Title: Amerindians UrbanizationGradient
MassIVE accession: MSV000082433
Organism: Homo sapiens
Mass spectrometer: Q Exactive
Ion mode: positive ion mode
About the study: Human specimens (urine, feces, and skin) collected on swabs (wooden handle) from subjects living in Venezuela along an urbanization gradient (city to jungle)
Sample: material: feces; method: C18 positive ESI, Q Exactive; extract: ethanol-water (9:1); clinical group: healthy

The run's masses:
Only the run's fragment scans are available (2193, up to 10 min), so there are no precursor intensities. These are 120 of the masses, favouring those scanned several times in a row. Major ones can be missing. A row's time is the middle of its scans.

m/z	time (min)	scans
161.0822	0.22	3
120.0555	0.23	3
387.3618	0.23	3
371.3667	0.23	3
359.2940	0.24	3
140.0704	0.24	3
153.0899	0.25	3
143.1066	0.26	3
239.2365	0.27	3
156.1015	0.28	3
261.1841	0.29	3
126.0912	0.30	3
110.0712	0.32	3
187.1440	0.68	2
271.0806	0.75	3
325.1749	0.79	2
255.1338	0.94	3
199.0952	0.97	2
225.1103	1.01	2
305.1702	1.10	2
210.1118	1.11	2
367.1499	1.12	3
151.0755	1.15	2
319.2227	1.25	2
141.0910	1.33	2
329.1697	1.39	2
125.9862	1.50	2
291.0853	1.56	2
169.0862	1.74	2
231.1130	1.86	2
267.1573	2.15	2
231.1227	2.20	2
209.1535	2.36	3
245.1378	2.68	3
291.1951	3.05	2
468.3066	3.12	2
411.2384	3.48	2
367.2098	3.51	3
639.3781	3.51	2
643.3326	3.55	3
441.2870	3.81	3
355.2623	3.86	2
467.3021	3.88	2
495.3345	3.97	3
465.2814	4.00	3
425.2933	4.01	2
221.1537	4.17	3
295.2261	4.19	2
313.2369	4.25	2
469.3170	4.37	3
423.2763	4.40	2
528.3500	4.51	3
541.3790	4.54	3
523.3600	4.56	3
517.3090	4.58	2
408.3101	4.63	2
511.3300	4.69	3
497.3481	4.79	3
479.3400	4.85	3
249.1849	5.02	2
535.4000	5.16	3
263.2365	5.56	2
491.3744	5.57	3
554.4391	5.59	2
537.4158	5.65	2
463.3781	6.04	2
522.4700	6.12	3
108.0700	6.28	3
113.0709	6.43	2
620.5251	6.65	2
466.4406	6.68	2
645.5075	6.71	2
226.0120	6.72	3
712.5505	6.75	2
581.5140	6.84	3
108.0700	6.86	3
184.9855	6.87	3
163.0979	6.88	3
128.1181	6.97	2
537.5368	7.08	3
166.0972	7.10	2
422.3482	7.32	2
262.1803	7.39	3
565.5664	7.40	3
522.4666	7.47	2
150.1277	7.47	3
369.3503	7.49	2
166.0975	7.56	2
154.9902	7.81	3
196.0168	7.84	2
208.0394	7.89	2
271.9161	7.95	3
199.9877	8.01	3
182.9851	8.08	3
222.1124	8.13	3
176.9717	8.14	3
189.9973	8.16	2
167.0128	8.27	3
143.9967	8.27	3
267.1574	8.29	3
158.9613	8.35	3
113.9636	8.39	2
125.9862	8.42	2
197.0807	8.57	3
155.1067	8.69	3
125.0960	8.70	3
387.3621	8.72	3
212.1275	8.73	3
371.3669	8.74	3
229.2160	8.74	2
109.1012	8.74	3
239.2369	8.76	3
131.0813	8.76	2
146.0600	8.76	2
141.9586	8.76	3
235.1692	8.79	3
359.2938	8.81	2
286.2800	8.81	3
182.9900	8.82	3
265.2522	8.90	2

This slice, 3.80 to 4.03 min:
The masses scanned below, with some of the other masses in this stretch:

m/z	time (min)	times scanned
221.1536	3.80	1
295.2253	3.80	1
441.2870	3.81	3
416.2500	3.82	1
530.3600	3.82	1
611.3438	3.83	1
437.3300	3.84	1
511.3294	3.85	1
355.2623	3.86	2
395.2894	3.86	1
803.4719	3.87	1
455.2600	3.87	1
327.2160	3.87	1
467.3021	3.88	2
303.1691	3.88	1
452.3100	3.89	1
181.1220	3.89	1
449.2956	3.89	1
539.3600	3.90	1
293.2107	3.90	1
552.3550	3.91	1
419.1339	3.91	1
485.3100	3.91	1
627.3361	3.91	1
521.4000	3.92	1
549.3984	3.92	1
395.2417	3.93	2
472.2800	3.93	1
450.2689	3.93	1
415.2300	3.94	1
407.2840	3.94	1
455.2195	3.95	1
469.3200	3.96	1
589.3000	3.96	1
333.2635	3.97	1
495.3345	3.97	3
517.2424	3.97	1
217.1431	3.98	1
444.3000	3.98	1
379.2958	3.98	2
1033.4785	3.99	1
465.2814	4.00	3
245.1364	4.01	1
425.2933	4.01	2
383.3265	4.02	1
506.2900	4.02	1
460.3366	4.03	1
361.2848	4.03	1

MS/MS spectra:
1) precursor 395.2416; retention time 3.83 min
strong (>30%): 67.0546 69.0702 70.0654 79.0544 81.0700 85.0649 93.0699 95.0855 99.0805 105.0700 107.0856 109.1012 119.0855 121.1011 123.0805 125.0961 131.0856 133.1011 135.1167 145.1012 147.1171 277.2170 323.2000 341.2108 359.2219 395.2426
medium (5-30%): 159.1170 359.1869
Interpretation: Precursor loses 2 H2O to 359.2219, 3 H2O to 341.2108. By mass alone: 159.1170 C12H15+, 147.1171 C11H15+, 145.1012 C11H13+, 131.0856 C10H11+, 119.0855 C9H11+, 109.1012 C8H13+, 107.0856 C8H11+, 105.0700 C8H9+, 95.0855 C7H11+, 93.0699 C7H9+, 81.0700 C6H9+, 79.0544 C6H7+, 70.0654 C4H8N+, 69.0702 C5H9+, 67.0546 C5H7+. Often a marker: 70.0654 (proline immonium); isomers are possible. No formula scored well. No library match.

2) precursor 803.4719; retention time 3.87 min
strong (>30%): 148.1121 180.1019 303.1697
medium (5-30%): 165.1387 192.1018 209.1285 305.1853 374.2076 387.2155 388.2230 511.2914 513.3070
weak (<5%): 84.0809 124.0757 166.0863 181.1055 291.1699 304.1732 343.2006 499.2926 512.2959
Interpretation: By mass alone: 165.1387 C10H17N2+, 148.1121 C10H14N+. No formula scored well. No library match.

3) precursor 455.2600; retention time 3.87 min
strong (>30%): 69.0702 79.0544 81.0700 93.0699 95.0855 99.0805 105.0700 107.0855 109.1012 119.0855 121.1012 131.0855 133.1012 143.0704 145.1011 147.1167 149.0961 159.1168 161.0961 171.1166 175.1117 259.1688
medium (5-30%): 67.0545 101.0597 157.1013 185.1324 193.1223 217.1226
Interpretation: Ion formula probably C24H39O8+. A better scan would help confirm this.
Annotated peaks: 67.0545 = C5H7+; 69.0702 = C5H9+; 79.0544 = C6H7+; 81.0700 = C6H9+; 93.0699 = C7H9+; 95.0855 = C7H11+; 99.0805 = C6H11O+; 101.0597 = C5H9O2+; 105.0700 = C8H9+; 107.0855 = C8H11+; 109.1012 = C8H13+; 119.0855 = C9H11+; 131.0855 = C10H11+; 143.0704 = C7H11O3+; 145.1011 = C11H13+; 147.1167 = C11H15+; 149.0961 = C10H13O+; 157.1013 = C12H13+; 159.1168 = C12H15+; 161.0961 = C11H13O+; 171.1166 = C13H15+; 175.1117 = C12H15O+; 185.1324 = C14H17+; 193.1223 = C12H17O2+; 217.1226 = C14H17O2+; 259.1688 = C17H23O2+

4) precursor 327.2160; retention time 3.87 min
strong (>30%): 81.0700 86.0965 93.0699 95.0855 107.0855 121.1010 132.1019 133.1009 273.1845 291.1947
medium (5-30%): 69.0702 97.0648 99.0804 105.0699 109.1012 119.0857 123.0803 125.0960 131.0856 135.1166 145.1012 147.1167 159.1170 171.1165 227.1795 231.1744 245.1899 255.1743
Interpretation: Precursor loses 2 H2O to 291.1947, 3 H2O to 273.1845. By mass alone: 171.1165 C13H15+, 159.1170 C12H15+, 147.1167 C11H15+, 145.1012 C11H13+, 131.0856 C10H11+, 119.0857 C9H11+, 109.1012 C8H13+, 107.0855 C8H11+, 105.0699 C8H9+, 95.0855 C7H11+, 93.0699 C7H9+, 86.0965 C5H12N+, 81.0700 C6H9+, 69.0702 C5H9+. Often a marker: 86.0965 (leucine or isoleucine immonium); isomers are possible. No formula scored well. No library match.

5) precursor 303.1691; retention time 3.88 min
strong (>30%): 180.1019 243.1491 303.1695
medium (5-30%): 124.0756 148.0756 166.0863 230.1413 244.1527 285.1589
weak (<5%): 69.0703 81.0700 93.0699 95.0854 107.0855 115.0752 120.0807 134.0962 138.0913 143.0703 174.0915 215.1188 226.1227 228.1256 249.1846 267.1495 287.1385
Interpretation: [M+H]+ of C17H22N2O3; a weak lead is CCC1=C(C)C(=O)NC1=Cc1[nH]c(C)c(CCC(=O)O)c1C or something close to it.
Annotated peaks: 124.0756 = C7H10NO+; 143.0703 = C7H11O3+; 148.0756 = C9H10NO+; 166.0863 = C9H12NO2+; 180.1019 = C10H14NO2+; 243.1491 = C15H19N2O+ loss of C2H4O2; 285.1589 = C17H21N2O2+ loss of H2O; 303.1695 = precursor
Ranked candidates for C17H22N2O3 [M+H]+: CCC1=C(C)C(=O)NC1=Cc1[nH]c(C)c(CCC(=O)O)c1C (0.36); CCC1=C(CC)C(=Cc2[nH]cc(CCC(=O)O)c2C)NC1=O (0.03); none of these (0.61)

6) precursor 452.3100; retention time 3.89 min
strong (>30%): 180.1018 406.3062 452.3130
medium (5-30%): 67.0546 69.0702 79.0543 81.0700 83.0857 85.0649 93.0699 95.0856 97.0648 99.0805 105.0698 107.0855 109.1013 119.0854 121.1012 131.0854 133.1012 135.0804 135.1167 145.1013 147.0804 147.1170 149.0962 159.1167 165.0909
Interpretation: Likely formula C24H41N3O5 ([M+H]+, ion C24H42N3O5+). A better scan would help confirm this.
Annotated peaks: 67.0546 = C5H7+; 69.0702 = C5H9+; 79.0543 = C6H7+; 81.0700 = C6H9+; 83.0857 = C6H11+; 85.0649 = C5H9O+; 93.0699 = C7H9+; 95.0856 = C7H11+; 97.0648 = C6H9O+; 99.0805 = C6H11O+; 105.0698 = C8H9+; 107.0855 = C8H11+; 109.1013 = C8H13+; 119.0854 = C9H11+; 131.0854 = C10H11+; 135.0804 = C9H11O+; 145.1013 = C11H13+; 147.0804 = C10H11O+; 147.1170 = C11H15+; 149.0962 = C10H13O+; 159.1167 = C12H15+; 165.0909 = C10H13O2+; 180.1018 = C10H14NO2+; 406.3062 = C23H40N3O3+ loss of CH2O2; 452.3130 = precursor
Ranked candidates for C24H41N3O5 [M+H]+: O=C(O)CCCCCCCCCCCCCCCCC(=O)NC(Cc1cnc[nH]1)C(=O)O (in silico) (0.13); none of these (0.87)

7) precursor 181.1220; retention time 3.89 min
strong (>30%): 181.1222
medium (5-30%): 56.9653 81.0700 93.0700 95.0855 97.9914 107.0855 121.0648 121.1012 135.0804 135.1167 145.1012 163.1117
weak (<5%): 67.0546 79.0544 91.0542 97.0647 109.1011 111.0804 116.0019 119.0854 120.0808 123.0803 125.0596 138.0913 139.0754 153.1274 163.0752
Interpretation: Precursor loses H2O to 163.1117, 2 H2O to 145.1012, C3H6 to 139.0754, C2H6O to 135.0804. Formula candidates: C11H17O2+, score 0.91. If C11H17O2+: fragment formulas: 163.1117 C11H15O+, 153.1274 C10H17O+, 145.1012 C11H13+, 139.0754 C8H11O2+, 135.0804 C9H11O+, 125.0596 C7H9O2+, 123.0803 C8H11O+, 121.0648 C8H9O+, 119.0854 C9H11+, 111.0804 C7H11O+, 109.1011 C8H13+, 107.0855 C8H11+, 97.0647 C6H9O+, 95.0855 C7H11+, 93.0700 C7H9+, 91.0542 C7H7+, 81.0700 C6H9+, 79.0544 C6H7+, 67.0546 C5H7+. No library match.

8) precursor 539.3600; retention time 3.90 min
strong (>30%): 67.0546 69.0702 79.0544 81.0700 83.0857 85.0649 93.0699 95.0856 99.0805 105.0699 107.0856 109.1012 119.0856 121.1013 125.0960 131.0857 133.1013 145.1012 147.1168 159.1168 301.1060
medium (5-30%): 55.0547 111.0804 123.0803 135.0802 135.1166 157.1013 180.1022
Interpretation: By mass alone: 159.1168 C12H15+, 157.1013 C12H13+, 147.1168 C11H15+, 145.1012 C11H13+, 131.0857 C10H11+, 119.0856 C9H11+, 109.1012 C8H13+, 107.0856 C8H11+, 105.0699 C8H9+, 95.0856 C7H11+, 93.0699 C7H9+, 83.0857 C6H11+, 81.0700 C6H9+, 79.0544 C6H7+, 69.0702 C5H9+, 67.0546 C5H7+, 55.0547 C4H7+. Formula candidates: C30H51O8+, score 0.12. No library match.

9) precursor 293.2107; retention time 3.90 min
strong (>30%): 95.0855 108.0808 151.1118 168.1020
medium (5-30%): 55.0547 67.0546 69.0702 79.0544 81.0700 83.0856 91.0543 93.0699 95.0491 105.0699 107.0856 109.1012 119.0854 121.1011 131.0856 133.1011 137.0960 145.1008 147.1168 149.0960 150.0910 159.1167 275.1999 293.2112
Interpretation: Composition C18H29O3+; not identified further.
Annotated peaks: 55.0547 = C4H7+; 67.0546 = C5H7+; 69.0702 = C5H9+; 79.0544 = C6H7+; 81.0700 = C6H9+; 83.0856 = C6H11+; 91.0543 = C7H7+; 93.0699 = C7H9+; 95.0491 = C6H7O+; 95.0855 = C7H11+; 105.0699 = C8H9+; 107.0856 = C8H11+; 109.1012 = C8H13+; 119.0854 = C9H11+; 131.0856 = C10H11+; 137.0960 = C9H13O+; 145.1008 = C11H13+; 147.1168 = C11H15+; 149.0960 = C10H13O+; 151.1118 = C10H15O+; 159.1167 = C12H15+; 275.1999 = C18H27O2+ loss of H2O; 293.2112 = precursor

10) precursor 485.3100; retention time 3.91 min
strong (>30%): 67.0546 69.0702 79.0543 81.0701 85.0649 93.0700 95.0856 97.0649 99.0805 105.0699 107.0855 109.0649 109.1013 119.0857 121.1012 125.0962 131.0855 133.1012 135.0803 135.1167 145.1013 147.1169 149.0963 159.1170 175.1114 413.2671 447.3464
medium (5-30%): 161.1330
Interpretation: Likely formula C26H44O8 ([M+H]+, ion C26H45O8+).
Annotated peaks: 67.0546 = C5H7+; 69.0702 = C5H9+; 79.0543 = C6H7+; 81.0701 = C6H9+; 85.0649 = C5H9O+; 93.0700 = C7H9+; 95.0856 = C7H11+; 97.0649 = C6H9O+; 99.0805 = C6H11O+; 105.0699 = C8H9+; 107.0855 = C8H11+; 109.0649 = C7H9O+; 109.1013 = C8H13+; 119.0857 = C9H11+; 125.0962 = C8H13O+; 131.0855 = C10H11+; 135.0803 = C9H11O+; 145.1013 = C11H13+; 147.1169 = C11H15+; 149.0963 = C10H13O+; 159.1170 = C12H15+; 161.1330 = C12H17+; 175.1114 = C12H15O+; 413.2671 = C26H37O4+

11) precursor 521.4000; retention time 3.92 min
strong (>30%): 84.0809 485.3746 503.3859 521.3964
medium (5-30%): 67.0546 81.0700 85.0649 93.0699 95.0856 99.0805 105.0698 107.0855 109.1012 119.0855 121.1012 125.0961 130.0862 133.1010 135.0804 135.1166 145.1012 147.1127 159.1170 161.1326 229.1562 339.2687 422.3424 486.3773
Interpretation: By mass alone: 161.1326 C12H17+, 159.1170 C12H15+, 147.1127 C6H15N2O2+, 145.1012 C11H13+, 119.0855 C9H11+, 109.1012 C8H13+, 107.0855 C8H11+, 105.0698 C8H9+, 95.0856 C7H11+, 93.0699 C7H9+, 84.0809 C5H10N+, 81.0700 C6H9+, 67.0546 C5H7+. Often a marker: 84.0809 (lysine or pipecolate immonium); isomers are possible. Formula candidates: C29H54N4O2P+, score 0.16. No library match.

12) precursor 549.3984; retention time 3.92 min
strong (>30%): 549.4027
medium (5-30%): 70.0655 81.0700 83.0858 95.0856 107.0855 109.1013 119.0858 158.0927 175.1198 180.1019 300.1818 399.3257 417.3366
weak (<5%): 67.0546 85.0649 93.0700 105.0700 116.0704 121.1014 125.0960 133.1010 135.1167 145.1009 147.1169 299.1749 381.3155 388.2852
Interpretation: Likely Arg-UDCA, CC(CCC(=O)NC(CCCNC(=N)N)C(=O)O)C1CCC2C3C(O)CC4CC(O)CCC4(C)C3CCC12C or a close isomer (C30H52N4O5, [M+H]+). A better scan would help confirm this.
Annotated peaks: 67.0546 = C5H7+; 70.0655 = C4H8N+; 81.0700 = C6H9+; 83.0858 = C6H11+; 85.0649 = C5H9O+; 93.0700 = C7H9+; 95.0856 = C7H11+; 105.0700 = C8H9+; 107.0855 = C8H11+; 109.1013 = C8H13+; 116.0704 = C5H10NO2+; 119.0858 = C9H11+; 125.0960 = C8H13O+; 145.1009 = C11H13+; 147.1169 = C11H15+; 158.0927 = C6H12N3O2+; 175.1198 = C6H15N4O2+; 180.1019 = C10H14NO2+; 299.1749 = C18H23N2O2+; 300.1818 = C15H26NO5+; 381.3155 = C27H41O+; 388.2852 = C24H38NO3+; 399.3257 = C27H43O2+; 417.3366 = C27H45O3+; 549.4027 = precursor

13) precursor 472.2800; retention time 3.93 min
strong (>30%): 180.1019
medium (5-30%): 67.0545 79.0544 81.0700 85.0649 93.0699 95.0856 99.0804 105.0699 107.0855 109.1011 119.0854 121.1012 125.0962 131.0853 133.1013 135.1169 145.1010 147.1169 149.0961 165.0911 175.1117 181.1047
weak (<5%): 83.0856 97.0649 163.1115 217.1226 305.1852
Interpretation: By mass alone: 147.1169 C11H15+, 145.1010 C11H13+, 131.0853 C10H11+, 119.0854 C9H11+, 109.1011 C8H13+, 107.0855 C8H11+, 105.0699 C8H9+, 95.0856 C7H11+, 93.0699 C7H9+, 81.0700 C6H9+, 79.0544 C6H7+, 67.0545 C5H7+. Formula candidates: C26H38N3O5+, score 0.10. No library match.

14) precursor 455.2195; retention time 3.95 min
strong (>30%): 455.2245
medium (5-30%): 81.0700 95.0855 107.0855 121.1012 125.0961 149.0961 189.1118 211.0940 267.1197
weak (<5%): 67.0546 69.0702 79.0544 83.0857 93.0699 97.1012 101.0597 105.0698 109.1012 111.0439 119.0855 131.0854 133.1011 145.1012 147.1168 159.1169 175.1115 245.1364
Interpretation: By mass alone: 159.1169 C12H15+, 147.1168 C11H15+, 145.1012 C11H13+, 131.0854 C10H11+, 119.0855 C9H11+, 109.1012 C8H13+, 107.0855 C8H11+, 105.0698 C8H9+, 97.1012 C7H13+, 95.0855 C7H11+, 93.0699 C7H9+, 83.0857 C6H11+, 81.0700 C6H9+, 79.0544 C6H7+, 69.0702 C5H9+, 67.0546 C5H7+. No formula scored well. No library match.

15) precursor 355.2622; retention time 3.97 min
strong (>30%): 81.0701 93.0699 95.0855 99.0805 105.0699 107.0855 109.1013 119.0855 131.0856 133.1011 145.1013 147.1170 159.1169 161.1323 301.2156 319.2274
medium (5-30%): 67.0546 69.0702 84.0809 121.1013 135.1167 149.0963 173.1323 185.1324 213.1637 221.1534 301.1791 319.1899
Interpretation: By mass alone: 173.1323 C13H17+, 161.1323 C12H17+, 159.1169 C12H15+, 147.1170 C11H15+, 145.1013 C11H13+, 131.0856 C10H11+, 119.0855 C9H11+, 109.1013 C8H13+, 107.0855 C8H11+, 105.0699 C8H9+, 95.0855 C7H11+, 93.0699 C7H9+, 84.0809 C5H10N+, 81.0701 C6H9+, 69.0702 C5H9+, 67.0546 C5H7+. Often a marker: 84.0809 (lysine or pipecolate immonium); isomers are possible. No formula scored well. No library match.

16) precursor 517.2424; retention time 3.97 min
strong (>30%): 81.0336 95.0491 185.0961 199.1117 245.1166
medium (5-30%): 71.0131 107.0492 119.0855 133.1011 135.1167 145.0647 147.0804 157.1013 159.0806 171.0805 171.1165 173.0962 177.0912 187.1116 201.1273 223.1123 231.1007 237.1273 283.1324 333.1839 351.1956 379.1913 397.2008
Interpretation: Likely formula C28H36O9 ([M+H]+, ion C28H37O9+).
Annotated peaks: 71.0131 = C3H3O2+; 81.0336 = C5H5O+; 95.0491 = C6H7O+; 107.0492 = C7H7O+; 119.0855 = C9H11+; 145.0647 = C10H9O+; 147.0804 = C10H11O+; 157.1013 = C12H13+; 159.0806 = C11H11O+; 171.0805 = C12H11O+; 171.1165 = C13H15+; 173.0962 = C12H13O+; 177.0912 = C11H13O2+; 185.0961 = C13H13O+; 187.1116 = C13H15O+; 199.1117 = C14H15O+; 201.1273 = C14H17O+; 223.1123 = C16H15O+; 231.1007 = C14H15O3+; 237.1273 = C17H17O+; 245.1166 = C15H17O3+; 283.1324 = C18H19O3+; 333.1839 = C23H25O2+; 351.1956 = C23H27O3+; 379.1913 = C24H27O4+; 397.2008 = C24H29O5+

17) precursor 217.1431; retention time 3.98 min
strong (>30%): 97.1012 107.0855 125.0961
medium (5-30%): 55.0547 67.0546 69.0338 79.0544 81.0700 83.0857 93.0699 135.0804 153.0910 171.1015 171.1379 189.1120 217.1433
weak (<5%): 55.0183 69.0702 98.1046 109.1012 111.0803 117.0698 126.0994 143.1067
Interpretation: [M+H]+ of C11H20O4; best candidate, uncertain: azelaic acid monoethyl ester, CCOC(=O)CCCCCCCC(=O)O.
Annotated peaks: 55.0547 = C4H7+; 67.0546 = C5H7+; 69.0338 = C4H5O+; 69.0702 = C5H9+; 79.0544 = C6H7+; 81.0700 = C6H9+; 83.0857 = C6H11+; 93.0699 = C7H9+; 97.1012 = C7H13+; 107.0855 = C8H11+; 125.0961 = C8H13O+ loss of C3H8O3; 135.0804 = C9H11O+; 143.1067 = C8H15O2+ loss of C3H6O2; 153.0910 = C9H13O2+; 171.1015 = C9H15O3+ loss of C2H6O; 171.1379 = C10H19O2+ loss of CH2O2; 189.1120 = C9H17O4+ loss of C2H4; 217.1433 = precursor
Ranked candidates for C11H20O4 [M+H]+: azelaic acid monoethyl ester, CCOC(=O)CCCCCCCC(=O)O (0.54); Undecanedioic acid, O=C(O)CCCCCCCCCC(=O)O (0.03); none of these (0.43)

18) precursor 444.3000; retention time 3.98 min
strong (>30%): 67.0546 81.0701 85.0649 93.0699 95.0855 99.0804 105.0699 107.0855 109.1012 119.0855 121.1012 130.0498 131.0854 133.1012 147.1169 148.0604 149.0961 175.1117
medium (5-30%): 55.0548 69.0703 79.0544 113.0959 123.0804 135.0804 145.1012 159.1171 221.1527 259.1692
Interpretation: By mass alone: 159.1171 C12H15+, 147.1169 C11H15+, 145.1012 C11H13+, 131.0854 C10H11+, 130.0498 C5H8NO3+, 119.0855 C9H11+, 109.1012 C8H13+, 107.0855 C8H11+, 105.0699 C8H9+, 95.0855 C7H11+, 93.0699 C7H9+, 81.0701 C6H9+, 79.0544 C6H7+, 69.0703 C5H9+, 67.0546 C5H7+, 55.0548 C4H7+. No formula scored well. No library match.

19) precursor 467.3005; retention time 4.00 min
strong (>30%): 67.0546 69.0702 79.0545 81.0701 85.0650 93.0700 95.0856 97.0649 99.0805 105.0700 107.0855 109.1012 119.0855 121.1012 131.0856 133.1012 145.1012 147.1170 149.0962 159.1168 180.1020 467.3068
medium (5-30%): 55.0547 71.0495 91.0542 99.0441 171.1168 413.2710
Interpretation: Elutes with scan 10, and together they fit one molecule, C26H44O8, as [M+H]+ there and [M+H-H2O]+ here. So this ion is probably C26H43O7+.
Annotated peaks: 55.0547 = C4H7+; 67.0546 = C5H7+; 69.0702 = C5H9+; 71.0495 = C4H7O+; 79.0545 = C6H7+; 81.0701 = C6H9+; 85.0650 = C5H9O+; 91.0542 = C7H7+; 93.0700 = C7H9+; 95.0856 = C7H11+; 97.0649 = C6H9O+; 99.0441 = C5H7O2+; 99.0805 = C6H11O+; 105.0700 = C8H9+; 107.0855 = C8H11+; 109.1012 = C8H13+; 119.0855 = C9H11+; 131.0856 = C10H11+; 145.1012 = C11H13+; 147.1170 = C11H15+; 149.0962 = C10H13O+; 159.1168 = C12H15+; 171.1168 = C13H15+; 413.2710 = C26H37O4+ loss of 3 H2O

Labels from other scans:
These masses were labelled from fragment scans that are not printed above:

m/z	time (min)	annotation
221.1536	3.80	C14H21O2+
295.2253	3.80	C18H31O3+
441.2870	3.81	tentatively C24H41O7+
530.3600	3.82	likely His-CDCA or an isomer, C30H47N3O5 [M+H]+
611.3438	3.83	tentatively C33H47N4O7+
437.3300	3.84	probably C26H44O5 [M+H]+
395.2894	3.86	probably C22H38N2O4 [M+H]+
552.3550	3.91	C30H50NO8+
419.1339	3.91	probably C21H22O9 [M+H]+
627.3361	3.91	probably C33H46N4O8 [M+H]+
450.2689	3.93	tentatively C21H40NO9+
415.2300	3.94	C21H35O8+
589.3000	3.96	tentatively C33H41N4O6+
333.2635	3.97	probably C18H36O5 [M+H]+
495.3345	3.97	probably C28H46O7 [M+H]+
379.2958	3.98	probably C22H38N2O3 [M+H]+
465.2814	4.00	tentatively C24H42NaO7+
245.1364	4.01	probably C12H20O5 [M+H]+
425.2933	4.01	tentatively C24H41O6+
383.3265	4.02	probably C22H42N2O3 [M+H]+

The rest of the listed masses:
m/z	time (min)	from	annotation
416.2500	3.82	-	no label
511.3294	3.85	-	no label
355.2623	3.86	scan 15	no label
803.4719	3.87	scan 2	no label
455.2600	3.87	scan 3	tentatively C24H39O8+
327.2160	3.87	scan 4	no label
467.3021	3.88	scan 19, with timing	probably [M+H-H2O]+ of the molecule that gives 485.3100 (C26H44O8)
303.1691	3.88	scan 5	tentatively CCC1=C(C)C(=O)NC1=Cc1[nH]c(C)c(CCC(=O)O)c1C or an isomer, C17H22N2O3 [M+H]+
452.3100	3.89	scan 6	probably C24H41N3O5 [M+H]+
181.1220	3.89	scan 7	no label
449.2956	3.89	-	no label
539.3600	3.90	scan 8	no label
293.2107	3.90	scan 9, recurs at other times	C18H29O3+ (perhaps background, or a peak's tail)
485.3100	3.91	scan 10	probably C26H44O8 [M+H]+
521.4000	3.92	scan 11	no label
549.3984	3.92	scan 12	likely Arg-UDCA or an isomer, C30H52N4O5 [M+H]+
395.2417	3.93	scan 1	no label
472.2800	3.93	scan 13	no label
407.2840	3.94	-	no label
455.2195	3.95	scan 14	no label
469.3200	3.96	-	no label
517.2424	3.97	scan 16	probably C28H36O9 [M+H]+
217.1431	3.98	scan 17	tentatively azelaic acid monoethyl ester, C11H20O4 [M+H]+
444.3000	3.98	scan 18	no label
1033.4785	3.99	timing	probably [2M+H]+ of the molecule that gives 517.2424 (C28H36O9)
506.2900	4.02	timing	probably [2M+NH4]+ of the molecule that gives 245.1364 (C12H20O5)
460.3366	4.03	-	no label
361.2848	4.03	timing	probably [M+H-H2O]+ of the molecule that gives 379.2958 (C22H38N2O3)

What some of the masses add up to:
- At 3.91 min, 2 masses probably come from one molecule, C26H44O8: 485.3100 [M+H]+ and 467.3021 [M+H-H2O]+.
- At 3.97 min, 2 masses probably come from one molecule, C28H36O9: 517.2424 [M+H]+ and 1033.4785 [2M+H]+.
- At 3.98 min, 2 masses probably come from one molecule, C22H38N2O3: 379.2958 [M+H]+ and 361.2848 [M+H-H2O]+.
- At 4.01 min, 2 masses probably come from one molecule, C12H20O5: 245.1364 [M+H]+ and 506.2900 [2M+NH4]+.